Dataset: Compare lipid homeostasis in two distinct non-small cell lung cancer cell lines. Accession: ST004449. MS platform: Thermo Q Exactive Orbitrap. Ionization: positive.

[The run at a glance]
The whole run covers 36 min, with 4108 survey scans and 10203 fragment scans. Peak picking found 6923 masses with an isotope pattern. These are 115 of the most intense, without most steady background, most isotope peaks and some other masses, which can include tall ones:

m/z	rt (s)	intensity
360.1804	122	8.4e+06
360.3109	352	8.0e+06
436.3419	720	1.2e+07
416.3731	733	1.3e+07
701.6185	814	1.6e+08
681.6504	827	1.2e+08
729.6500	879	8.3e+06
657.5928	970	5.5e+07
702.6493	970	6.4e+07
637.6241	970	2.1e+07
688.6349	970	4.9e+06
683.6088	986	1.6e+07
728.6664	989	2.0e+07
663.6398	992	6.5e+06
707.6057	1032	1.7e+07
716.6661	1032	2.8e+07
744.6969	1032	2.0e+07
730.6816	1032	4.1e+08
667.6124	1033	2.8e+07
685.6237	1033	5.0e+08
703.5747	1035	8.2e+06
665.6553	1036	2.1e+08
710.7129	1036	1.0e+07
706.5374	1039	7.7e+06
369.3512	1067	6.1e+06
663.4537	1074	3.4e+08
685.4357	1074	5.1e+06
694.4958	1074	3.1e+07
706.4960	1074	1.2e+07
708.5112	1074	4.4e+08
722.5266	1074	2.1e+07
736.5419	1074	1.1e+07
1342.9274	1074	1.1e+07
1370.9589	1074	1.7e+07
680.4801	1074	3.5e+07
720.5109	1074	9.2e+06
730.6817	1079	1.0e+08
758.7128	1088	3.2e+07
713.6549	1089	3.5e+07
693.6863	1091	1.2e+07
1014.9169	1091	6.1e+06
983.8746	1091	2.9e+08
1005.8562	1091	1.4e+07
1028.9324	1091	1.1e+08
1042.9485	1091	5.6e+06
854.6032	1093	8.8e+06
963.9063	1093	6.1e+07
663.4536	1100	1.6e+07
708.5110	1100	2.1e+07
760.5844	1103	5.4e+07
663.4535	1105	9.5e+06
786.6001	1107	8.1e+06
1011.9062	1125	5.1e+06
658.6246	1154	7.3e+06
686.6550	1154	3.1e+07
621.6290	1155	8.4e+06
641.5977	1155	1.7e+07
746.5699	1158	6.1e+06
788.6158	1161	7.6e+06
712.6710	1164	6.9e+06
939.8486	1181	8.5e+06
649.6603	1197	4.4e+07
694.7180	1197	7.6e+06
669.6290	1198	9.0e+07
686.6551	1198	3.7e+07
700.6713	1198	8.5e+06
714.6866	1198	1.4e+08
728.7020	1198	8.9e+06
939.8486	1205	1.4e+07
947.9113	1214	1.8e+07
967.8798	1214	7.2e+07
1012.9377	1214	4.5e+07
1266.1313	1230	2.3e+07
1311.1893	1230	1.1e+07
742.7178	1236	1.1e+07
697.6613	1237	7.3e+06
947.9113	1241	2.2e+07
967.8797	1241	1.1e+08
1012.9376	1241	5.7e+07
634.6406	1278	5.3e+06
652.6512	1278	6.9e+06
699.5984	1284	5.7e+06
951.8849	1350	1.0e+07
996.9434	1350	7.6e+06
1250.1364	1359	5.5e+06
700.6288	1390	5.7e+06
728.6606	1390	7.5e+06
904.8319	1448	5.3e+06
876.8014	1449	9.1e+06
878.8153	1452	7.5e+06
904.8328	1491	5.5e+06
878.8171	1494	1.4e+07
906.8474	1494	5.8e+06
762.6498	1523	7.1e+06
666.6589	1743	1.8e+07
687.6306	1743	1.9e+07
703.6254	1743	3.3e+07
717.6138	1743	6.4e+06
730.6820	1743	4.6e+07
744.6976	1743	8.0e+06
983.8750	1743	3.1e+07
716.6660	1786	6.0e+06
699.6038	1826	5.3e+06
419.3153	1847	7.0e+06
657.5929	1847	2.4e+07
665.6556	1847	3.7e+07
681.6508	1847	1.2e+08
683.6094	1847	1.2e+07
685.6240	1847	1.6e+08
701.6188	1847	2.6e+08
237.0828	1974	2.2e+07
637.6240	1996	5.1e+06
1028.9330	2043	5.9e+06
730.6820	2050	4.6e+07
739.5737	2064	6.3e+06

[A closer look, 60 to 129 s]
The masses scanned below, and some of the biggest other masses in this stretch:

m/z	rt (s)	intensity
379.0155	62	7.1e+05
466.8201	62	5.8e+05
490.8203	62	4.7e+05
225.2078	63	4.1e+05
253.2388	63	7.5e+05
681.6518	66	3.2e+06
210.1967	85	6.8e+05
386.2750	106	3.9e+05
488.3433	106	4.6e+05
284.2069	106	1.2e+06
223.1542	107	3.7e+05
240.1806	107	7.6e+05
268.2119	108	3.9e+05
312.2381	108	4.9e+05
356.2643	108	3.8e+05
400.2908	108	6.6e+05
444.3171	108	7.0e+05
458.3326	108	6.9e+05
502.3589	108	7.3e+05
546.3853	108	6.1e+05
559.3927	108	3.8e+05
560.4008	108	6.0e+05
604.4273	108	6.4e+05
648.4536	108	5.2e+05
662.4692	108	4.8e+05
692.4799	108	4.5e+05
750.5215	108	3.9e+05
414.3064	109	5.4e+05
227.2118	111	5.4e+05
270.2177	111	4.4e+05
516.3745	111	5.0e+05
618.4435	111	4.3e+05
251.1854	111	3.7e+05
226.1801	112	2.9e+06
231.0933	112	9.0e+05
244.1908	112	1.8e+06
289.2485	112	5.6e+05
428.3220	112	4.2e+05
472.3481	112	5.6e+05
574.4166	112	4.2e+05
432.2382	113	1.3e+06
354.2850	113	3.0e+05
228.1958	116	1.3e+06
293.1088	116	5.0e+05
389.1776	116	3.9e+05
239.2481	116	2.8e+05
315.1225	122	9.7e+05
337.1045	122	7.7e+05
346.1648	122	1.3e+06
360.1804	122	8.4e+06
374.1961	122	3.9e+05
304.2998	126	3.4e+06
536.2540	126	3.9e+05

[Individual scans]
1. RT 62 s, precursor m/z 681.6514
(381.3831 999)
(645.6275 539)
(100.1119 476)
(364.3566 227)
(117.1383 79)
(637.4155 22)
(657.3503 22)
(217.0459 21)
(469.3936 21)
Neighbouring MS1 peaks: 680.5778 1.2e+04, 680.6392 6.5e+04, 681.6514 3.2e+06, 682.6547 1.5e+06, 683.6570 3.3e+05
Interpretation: Assigned ions: 645.6275 C42H81N2O2+, 381.3831 C24H49N2O+, 100.1119 C6H14N+. Likely formula C42H84N2O4 ([M+H]+, ion C42H85N2O4+). Confidence 0.99. Likely class: Fatty Acyls.

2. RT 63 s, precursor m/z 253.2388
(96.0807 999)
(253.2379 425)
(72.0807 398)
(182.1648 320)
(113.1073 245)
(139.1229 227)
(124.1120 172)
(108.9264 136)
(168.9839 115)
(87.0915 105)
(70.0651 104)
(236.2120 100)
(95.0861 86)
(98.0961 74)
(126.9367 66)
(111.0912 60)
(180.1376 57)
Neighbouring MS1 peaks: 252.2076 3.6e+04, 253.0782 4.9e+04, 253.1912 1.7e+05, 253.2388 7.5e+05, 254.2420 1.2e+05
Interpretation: Fragment formulas: 182.1648 C10H20N3+, 139.1229 C8H15N2+, 124.1120 C8H14N+, 113.1073 C6H13N2+, 96.0807 C6H10N+, 72.0807 C4H10N+. Best formula C14H28N4 as [M+H]+; not identified further.

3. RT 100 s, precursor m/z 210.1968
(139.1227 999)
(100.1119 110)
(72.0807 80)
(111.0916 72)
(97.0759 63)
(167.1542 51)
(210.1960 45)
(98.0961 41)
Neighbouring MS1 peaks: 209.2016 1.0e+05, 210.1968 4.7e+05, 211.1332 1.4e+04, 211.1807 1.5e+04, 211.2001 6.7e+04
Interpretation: Assigned product ions: 139.1227 C8H15N2+, 100.1119 C6H14N+, 72.0807 C4H10N+. Ion formula C12H24N3+; adduct and structure open. Confidence 0.98.

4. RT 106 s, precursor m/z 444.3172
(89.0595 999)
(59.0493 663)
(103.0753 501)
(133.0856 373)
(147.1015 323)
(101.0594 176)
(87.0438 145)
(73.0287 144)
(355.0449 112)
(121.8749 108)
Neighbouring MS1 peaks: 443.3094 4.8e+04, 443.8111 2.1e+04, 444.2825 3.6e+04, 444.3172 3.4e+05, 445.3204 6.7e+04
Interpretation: Fragments: 147.1015 C7H15O3+, 133.0856 C6H13O3+, 103.0753 C5H11O2+, 101.0594 C5H9O2+, 89.0595 C4H9O2+, 59.0493 C3H7O+. Likely formula C20H42O9 ([M+NH4]+, ion C20H46NO9+). Confidence 0.98. Likely class: Organooxygen compounds.

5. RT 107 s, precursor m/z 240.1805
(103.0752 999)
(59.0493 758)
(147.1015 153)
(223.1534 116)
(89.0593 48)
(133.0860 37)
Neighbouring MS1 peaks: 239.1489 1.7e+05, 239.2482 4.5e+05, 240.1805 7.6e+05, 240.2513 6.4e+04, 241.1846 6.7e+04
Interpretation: Peaks explained: 103.0752 C5H11O2+, 59.0493 C3H7O+. C10H22O5, seen as [M+NH4]+; assigned to Tetraglyme, COCCOCCOCCOCCOC. Confidence 0.99. Likely class: Organooxygen compounds.
Ranked candidates for C10H22O5 [M+NH4]+: Tetraglyme, COCCOCCOCCOCCOC (99%); something else (1%)

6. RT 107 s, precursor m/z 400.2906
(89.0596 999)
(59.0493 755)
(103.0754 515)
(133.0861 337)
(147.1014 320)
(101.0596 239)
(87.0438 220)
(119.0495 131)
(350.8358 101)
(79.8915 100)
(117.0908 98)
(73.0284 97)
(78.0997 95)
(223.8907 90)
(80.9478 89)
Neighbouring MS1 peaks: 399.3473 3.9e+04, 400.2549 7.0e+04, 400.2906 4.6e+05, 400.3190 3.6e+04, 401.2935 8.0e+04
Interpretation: Peaks explained: 133.0861 C6H13O3+, 103.0754 C5H11O2+, 89.0596 C4H9O2+, 59.0493 C3H7O+. Likely formula C18H38O8 ([M+NH4]+, ion C18H42NO8+). Confidence 0.96. Likely class: Organooxygen compounds.

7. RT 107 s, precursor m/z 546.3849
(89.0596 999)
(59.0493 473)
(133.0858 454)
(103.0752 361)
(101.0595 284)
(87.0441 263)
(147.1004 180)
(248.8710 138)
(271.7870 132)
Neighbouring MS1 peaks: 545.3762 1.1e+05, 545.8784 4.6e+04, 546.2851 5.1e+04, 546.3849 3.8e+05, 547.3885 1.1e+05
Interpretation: Assigned ions: 133.0858 C6H13O3+, 103.0752 C5H11O2+, 89.0596 C4H9O2+, 59.0493 C3H7O+. Best ion formula, uncertain: C25H56NO11+. Confidence 0.61. Likely class: Organooxygen compounds.
Ranked candidates for C25H52O11 [M+NH4]+: CCCCOCCOCCOCCOCCOCCOCCOCCOCCOCCOCCOC (24%); something else (76%)

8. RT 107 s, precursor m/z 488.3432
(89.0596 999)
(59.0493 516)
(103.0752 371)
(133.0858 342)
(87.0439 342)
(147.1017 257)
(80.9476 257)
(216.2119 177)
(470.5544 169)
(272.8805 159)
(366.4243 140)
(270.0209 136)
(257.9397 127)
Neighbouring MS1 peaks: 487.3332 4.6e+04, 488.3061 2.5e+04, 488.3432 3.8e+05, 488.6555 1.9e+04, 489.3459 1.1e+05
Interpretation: Peaks explained: 133.0858 C6H13O3+, 103.0752 C5H11O2+, 89.0596 C4H9O2+, 59.0493 C3H7O+. Likely formula C22H46O10 ([M+NH4]+, ion C22H50NO10+). Confidence 0.94. Likely class: Organooxygen compounds.
Ranked candidates for C22H46O10 [M+NH4]+: CCCOCCOCCOCCOCCOCCOCCOCCOCCOCCOC (28%); COCCOCCOCCOCCOCCOCCOCCOCCOCCOC(C)C (11%); something else (61%)

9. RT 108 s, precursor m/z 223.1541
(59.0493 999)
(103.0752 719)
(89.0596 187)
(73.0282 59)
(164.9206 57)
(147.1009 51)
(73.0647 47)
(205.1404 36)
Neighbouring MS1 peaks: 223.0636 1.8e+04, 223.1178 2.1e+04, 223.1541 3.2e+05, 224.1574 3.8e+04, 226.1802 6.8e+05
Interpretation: Appears at about the same time as scan 5, and together they fit one molecule, C10H22O5, as [M+NH4]+ there and [M+H]+ here. Likely Tetraglyme, COCCOCCOCCOCCOC or a close isomer (C10H22O5, [M+H]+). Confidence 0.71. Likely class: Organooxygen compounds.
Ranked candidates for C10H22O5 [M+H]+: Tetraglyme, COCCOCCOCCOCCOC (38%); CC(O)COC(C)COCCOCCO (in silico) (4%); something else (58%)

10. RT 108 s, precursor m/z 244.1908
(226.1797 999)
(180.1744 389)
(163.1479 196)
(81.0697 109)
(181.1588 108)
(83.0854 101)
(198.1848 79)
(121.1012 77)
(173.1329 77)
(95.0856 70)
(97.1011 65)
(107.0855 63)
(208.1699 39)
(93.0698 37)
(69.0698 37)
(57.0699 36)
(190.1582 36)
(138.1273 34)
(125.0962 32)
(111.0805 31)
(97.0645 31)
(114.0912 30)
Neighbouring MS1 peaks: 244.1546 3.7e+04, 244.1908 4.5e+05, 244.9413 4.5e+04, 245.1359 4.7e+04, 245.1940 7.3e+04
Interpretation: Fragments: 226.1797 C13H24NO2+, 180.1744 C12H22N+. Likely formula C13H25NO3 ([M+H]+, ion C13H26NO3+). Confidence 0.98. Likely class: Fatty Acyls.
Ranked candidates for C13H25NO3 [M+H]+: 13-amino-13-oxotridecanoic acid, NC(=O)CCCCCCCCCCCC(=O)O (in silico) (21%); something else (79%)

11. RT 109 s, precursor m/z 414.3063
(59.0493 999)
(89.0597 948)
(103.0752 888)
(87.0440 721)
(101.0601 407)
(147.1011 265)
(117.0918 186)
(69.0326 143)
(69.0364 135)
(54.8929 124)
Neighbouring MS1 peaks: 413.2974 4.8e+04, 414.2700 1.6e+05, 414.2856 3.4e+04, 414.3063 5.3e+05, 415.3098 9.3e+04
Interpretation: Peaks explained: 89.0597 C4H9O2+, 59.0493 C3H7O+. Likely formula C19H40O8 ([M+NH4]+, ion C19H44NO8+). Confidence 0.96. Likely class: Organooxygen compounds.
Ranked candidates for C19H40O8 [M+NH4]+: CC(CO)OCC(C)OCC(C)OCC(C)OCC(C)OCCOCCO (in silico) (8%); CC(O)COC(C)COC(C)COC(C)COC(C)COCCOCCO (in silico) (3%); something else (89%)

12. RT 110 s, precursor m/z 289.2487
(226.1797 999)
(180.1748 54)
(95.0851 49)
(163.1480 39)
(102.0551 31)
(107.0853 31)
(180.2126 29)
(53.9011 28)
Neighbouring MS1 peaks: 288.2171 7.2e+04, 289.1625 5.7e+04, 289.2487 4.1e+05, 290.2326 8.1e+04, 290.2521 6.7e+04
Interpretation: Best ion formula, uncertain: C15H33N2O3+. Confidence 0.61.

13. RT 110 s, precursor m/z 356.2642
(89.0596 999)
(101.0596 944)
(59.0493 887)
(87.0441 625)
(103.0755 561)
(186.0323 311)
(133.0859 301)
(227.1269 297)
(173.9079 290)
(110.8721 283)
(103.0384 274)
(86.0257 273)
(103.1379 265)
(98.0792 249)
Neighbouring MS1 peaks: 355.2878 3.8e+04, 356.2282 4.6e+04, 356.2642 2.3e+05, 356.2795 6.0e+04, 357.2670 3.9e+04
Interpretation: Likely formula C16H34O7 ([M+NH4]+, ion C16H38NO7+). This scan alone may not settle the call. Confidence 0.92.

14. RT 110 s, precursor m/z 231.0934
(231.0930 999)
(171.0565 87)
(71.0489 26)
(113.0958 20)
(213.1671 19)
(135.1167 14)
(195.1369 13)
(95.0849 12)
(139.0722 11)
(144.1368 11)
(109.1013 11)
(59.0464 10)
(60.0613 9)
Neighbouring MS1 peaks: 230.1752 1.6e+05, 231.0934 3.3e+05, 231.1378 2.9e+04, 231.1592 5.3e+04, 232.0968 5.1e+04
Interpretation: No confident formula. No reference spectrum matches.

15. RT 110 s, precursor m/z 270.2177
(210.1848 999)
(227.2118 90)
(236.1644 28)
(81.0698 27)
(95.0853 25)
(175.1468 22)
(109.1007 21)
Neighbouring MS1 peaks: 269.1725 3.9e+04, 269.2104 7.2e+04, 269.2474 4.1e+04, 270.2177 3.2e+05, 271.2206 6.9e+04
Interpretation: Likely formula C14H27N3O2 ([M+H]+, ion C14H28N3O2+). Confidence 0.88.

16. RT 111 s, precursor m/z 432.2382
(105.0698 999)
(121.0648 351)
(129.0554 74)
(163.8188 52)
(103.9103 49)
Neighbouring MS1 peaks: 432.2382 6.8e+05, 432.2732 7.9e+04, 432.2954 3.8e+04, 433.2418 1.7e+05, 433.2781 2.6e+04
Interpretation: Peaks explained: 129.0554 C6H9O3+, 121.0648 C8H9O+, 105.0698 C8H9+. Likely formula C24H30O6 ([M+NH4]+, ion C24H34NO6+). Confidence 0.98.

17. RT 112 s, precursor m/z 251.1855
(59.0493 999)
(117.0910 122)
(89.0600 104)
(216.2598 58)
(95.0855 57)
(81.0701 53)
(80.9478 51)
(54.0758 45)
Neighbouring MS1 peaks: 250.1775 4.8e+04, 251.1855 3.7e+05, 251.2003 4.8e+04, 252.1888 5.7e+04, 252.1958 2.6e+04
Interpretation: Assigned ions: 117.0910 C6H13O2+, 59.0493 C3H7O+. Likely formula C12H26O5 ([M+H]+, ion C12H27O5+). Confidence 0.93. Likely class: Organooxygen compounds.
Ranked candidates for C12H26O5 [M+H]+: Tetrapropylene glycol, CC(O)COC(C)COC(C)COC(C)CO (53%); CC(O)COC(C)COCC(C)OCC(C)O (6%); 1-[2-[2-(2-hydroxypropoxy)propoxy]propoxy]propan-2-ol, CC(O)COCC(C)OCC(C)OCC(C)O (5%); CC(O)COCC(C)OC(C)COCC(C)O (5%); 3-[3-[3-(3-hydroxypropoxy)propoxy]propoxy]propan-1-ol, OCCCOCCCOCCCOCCCO (5%); something else (26%)

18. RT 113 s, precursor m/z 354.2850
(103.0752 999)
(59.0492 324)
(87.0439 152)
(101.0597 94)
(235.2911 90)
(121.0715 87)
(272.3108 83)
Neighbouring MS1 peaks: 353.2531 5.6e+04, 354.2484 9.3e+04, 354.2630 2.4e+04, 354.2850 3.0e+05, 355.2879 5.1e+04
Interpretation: Assigned ions: 103.0752 C5H11O2+, 87.0439 C4H7O2+, 59.0492 C3H7O+. Likely formula C17H36O6 ([M+NH4]+, ion C17H40NO6+). Confidence 0.91. Likely class: Organooxygen compounds.
Ranked candidates for C17H36O6 [M+NH4]+: CCCCOCCOCCOCOCCOCCOCCCC (24%); something else (76%)

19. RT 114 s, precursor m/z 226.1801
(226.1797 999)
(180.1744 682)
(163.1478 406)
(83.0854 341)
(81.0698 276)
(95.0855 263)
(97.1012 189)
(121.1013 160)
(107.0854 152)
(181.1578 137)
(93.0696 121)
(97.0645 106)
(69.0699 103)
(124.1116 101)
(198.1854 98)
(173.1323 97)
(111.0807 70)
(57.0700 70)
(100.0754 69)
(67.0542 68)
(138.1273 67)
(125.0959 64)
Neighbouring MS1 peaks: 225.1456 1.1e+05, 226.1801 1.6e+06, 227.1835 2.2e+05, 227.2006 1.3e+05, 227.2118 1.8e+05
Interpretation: Appears at about the same time as scan 10, and together they fit one molecule, C13H25NO3, as [M+H]+ there and [M+H-H2O]+ here. That would make the ion C13H24NO2+.

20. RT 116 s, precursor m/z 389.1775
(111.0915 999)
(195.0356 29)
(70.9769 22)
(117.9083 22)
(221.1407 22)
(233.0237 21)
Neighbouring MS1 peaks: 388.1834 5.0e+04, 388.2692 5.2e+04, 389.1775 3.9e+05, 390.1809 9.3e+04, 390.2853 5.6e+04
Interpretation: Best ion formula, uncertain: C22H27O6+. The selected precursor is its M+2 isotope peak.

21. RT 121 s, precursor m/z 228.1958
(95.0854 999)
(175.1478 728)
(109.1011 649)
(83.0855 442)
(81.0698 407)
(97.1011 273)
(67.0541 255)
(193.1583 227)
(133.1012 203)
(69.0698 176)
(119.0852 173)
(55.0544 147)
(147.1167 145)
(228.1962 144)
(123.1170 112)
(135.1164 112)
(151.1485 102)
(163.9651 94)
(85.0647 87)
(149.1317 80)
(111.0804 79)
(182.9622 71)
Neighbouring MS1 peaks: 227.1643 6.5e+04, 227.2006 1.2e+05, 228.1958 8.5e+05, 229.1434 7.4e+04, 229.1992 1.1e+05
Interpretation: Assigned ions: 175.1478 C13H19+, 95.0854 C7H11+. Ion formula C13H26NO2+; adduct and structure open. Confidence 1.00.

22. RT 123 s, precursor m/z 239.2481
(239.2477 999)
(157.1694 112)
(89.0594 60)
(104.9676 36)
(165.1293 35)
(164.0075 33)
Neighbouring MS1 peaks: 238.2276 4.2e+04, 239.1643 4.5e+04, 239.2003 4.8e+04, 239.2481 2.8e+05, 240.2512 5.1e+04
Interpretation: Best ion formula, uncertain: C15H31N2+. This scan alone may not settle the call.

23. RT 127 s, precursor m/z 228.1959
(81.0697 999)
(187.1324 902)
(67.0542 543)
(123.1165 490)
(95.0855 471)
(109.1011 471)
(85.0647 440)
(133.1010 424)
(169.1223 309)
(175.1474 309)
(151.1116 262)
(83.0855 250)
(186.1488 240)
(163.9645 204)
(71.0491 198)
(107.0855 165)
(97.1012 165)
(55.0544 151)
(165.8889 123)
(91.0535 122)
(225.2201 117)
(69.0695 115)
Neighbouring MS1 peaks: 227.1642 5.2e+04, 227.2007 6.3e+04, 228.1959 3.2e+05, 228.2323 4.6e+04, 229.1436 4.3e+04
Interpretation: Precursor loses C3H6 to 186.1488, C3H9N to 169.1223. Assigned product ions: 81.0697 C6H9+, 67.0542 C5H7+. Likely formula C13H25NO2 ([M+H]+, ion C13H26NO2+). Confidence 0.73.
Ranked candidates for C13H25NO2 [M+H]+: 12-oxotridecanamide, CC(=O)CCCCCCCCCCC(N)=O (5%); CC(=O)CCCCCCCC(=O)NC(C)C (in silico) (3%); CCCNC(=O)CCCCCCCC(C)=O (in silico) (3%); something else (89%)

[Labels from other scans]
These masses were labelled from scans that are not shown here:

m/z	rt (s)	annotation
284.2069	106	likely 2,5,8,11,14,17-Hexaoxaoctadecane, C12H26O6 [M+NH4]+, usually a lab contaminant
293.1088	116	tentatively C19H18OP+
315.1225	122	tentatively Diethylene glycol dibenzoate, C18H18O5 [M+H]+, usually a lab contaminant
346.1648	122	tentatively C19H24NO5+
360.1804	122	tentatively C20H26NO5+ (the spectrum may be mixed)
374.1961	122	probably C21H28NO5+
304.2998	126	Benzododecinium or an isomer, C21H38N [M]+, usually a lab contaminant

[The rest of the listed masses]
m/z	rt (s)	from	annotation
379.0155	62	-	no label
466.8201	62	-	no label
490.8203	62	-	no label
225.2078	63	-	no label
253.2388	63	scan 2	probably C14H28N4 [M+H]+
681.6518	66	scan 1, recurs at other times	probably C42H84N2O4 [M+H]+ (perhaps background, or a peak's tail)
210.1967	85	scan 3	C12H24N3+
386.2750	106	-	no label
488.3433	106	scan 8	probably C22H46O10 [M+NH4]+, in a PEG-type series, so probably a contaminant
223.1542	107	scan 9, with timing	probably [M+H]+ of the molecule that gives 240.1806 (Tetraglyme), usually a lab contaminant
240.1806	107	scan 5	Tetraglyme, C10H22O5 [M+NH4]+, usually a lab contaminant
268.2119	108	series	probably a PEG-type polymer or detergent, in a series 44.026 Da apart in neutral mass
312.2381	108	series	probably a PEG-type polymer or detergent, in a series 44.026 Da apart in neutral mass
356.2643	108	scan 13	probably C16H34O7 [M+NH4]+, in a PEG-type series, so probably a contaminant
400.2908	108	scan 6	probably C18H38O8 [M+NH4]+, in a PEG-type series, so probably a contaminant
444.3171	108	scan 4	probably C20H42O9 [M+NH4]+, in a PEG-type series, so probably a contaminant
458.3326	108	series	probably a PEG-type polymer or detergent, in a series 44.026 Da apart in neutral mass
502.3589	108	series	probably a PEG-type polymer or detergent, in a series 44.026 Da apart in neutral mass
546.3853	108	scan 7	tentatively C25H56NO11+, in a PEG-type series, so probably a contaminant
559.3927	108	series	probably a PEG-type polymer or detergent, in a series 44.026 Da apart in neutral mass
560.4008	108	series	probably a PEG-type polymer or detergent, in a series 44.026 Da apart in neutral mass
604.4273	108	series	probably a PEG-type polymer or detergent, in a series 44.026 Da apart in neutral mass
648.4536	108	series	probably a PEG-type polymer or detergent, in a series 44.026 Da apart in neutral mass
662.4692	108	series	probably a PEG-type polymer or detergent, in a series 44.026 Da apart in neutral mass
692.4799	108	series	probably a PEG-type polymer or detergent, in a series 44.026 Da apart in neutral mass
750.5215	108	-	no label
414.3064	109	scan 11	probably C19H40O8 [M+NH4]+, in a PEG-type series, so probably a contaminant
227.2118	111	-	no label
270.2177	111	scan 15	probably C14H27N3O2 [M+H]+
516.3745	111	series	probably a PEG-type polymer or detergent, in a series 44.026 Da apart in neutral mass
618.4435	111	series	probably a PEG-type polymer or detergent, in a series 44.026 Da apart in neutral mass
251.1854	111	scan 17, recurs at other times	probably C12H26O5 [M+H]+ (perhaps background, or a peak's tail)
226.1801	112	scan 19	C13H24NO2+
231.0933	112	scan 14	no label
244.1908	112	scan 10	probably C13H25NO3 [M+H]+
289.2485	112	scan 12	tentatively C15H33N2O3+
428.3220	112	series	probably a PEG-type polymer or detergent, in a series 44.026 Da apart in neutral mass
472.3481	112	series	probably a PEG-type polymer or detergent, in a series 44.026 Da apart in neutral mass
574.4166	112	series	probably a PEG-type polymer or detergent, in a series 44.026 Da apart in neutral mass
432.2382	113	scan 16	probably C24H30O6 [M+NH4]+
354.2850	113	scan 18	probably C17H36O6 [M+NH4]+
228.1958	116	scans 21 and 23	probably C13H25NO2 [M+H]+
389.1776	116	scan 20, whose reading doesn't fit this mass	no label
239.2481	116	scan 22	tentatively C15H31N2+
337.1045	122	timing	probably [M+Na]+ of the molecule that gives 315.1225 (tentatively Diethylene glycol dibenzoate), usually a lab contaminant
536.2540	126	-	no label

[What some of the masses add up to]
- At 107 s, 2 masses probably come from one molecule, Tetraglyme (C10H22O5), usually a lab contaminant: 240.1806 [M+NH4]+ and 223.1542 [M+H]+.
- At 122 s, 2 masses probably come from one molecule, tentatively Diethylene glycol dibenzoate (C18H18O5), usually a lab contaminant: 315.1225 [M+H]+ and 337.1045 [M+Na]+.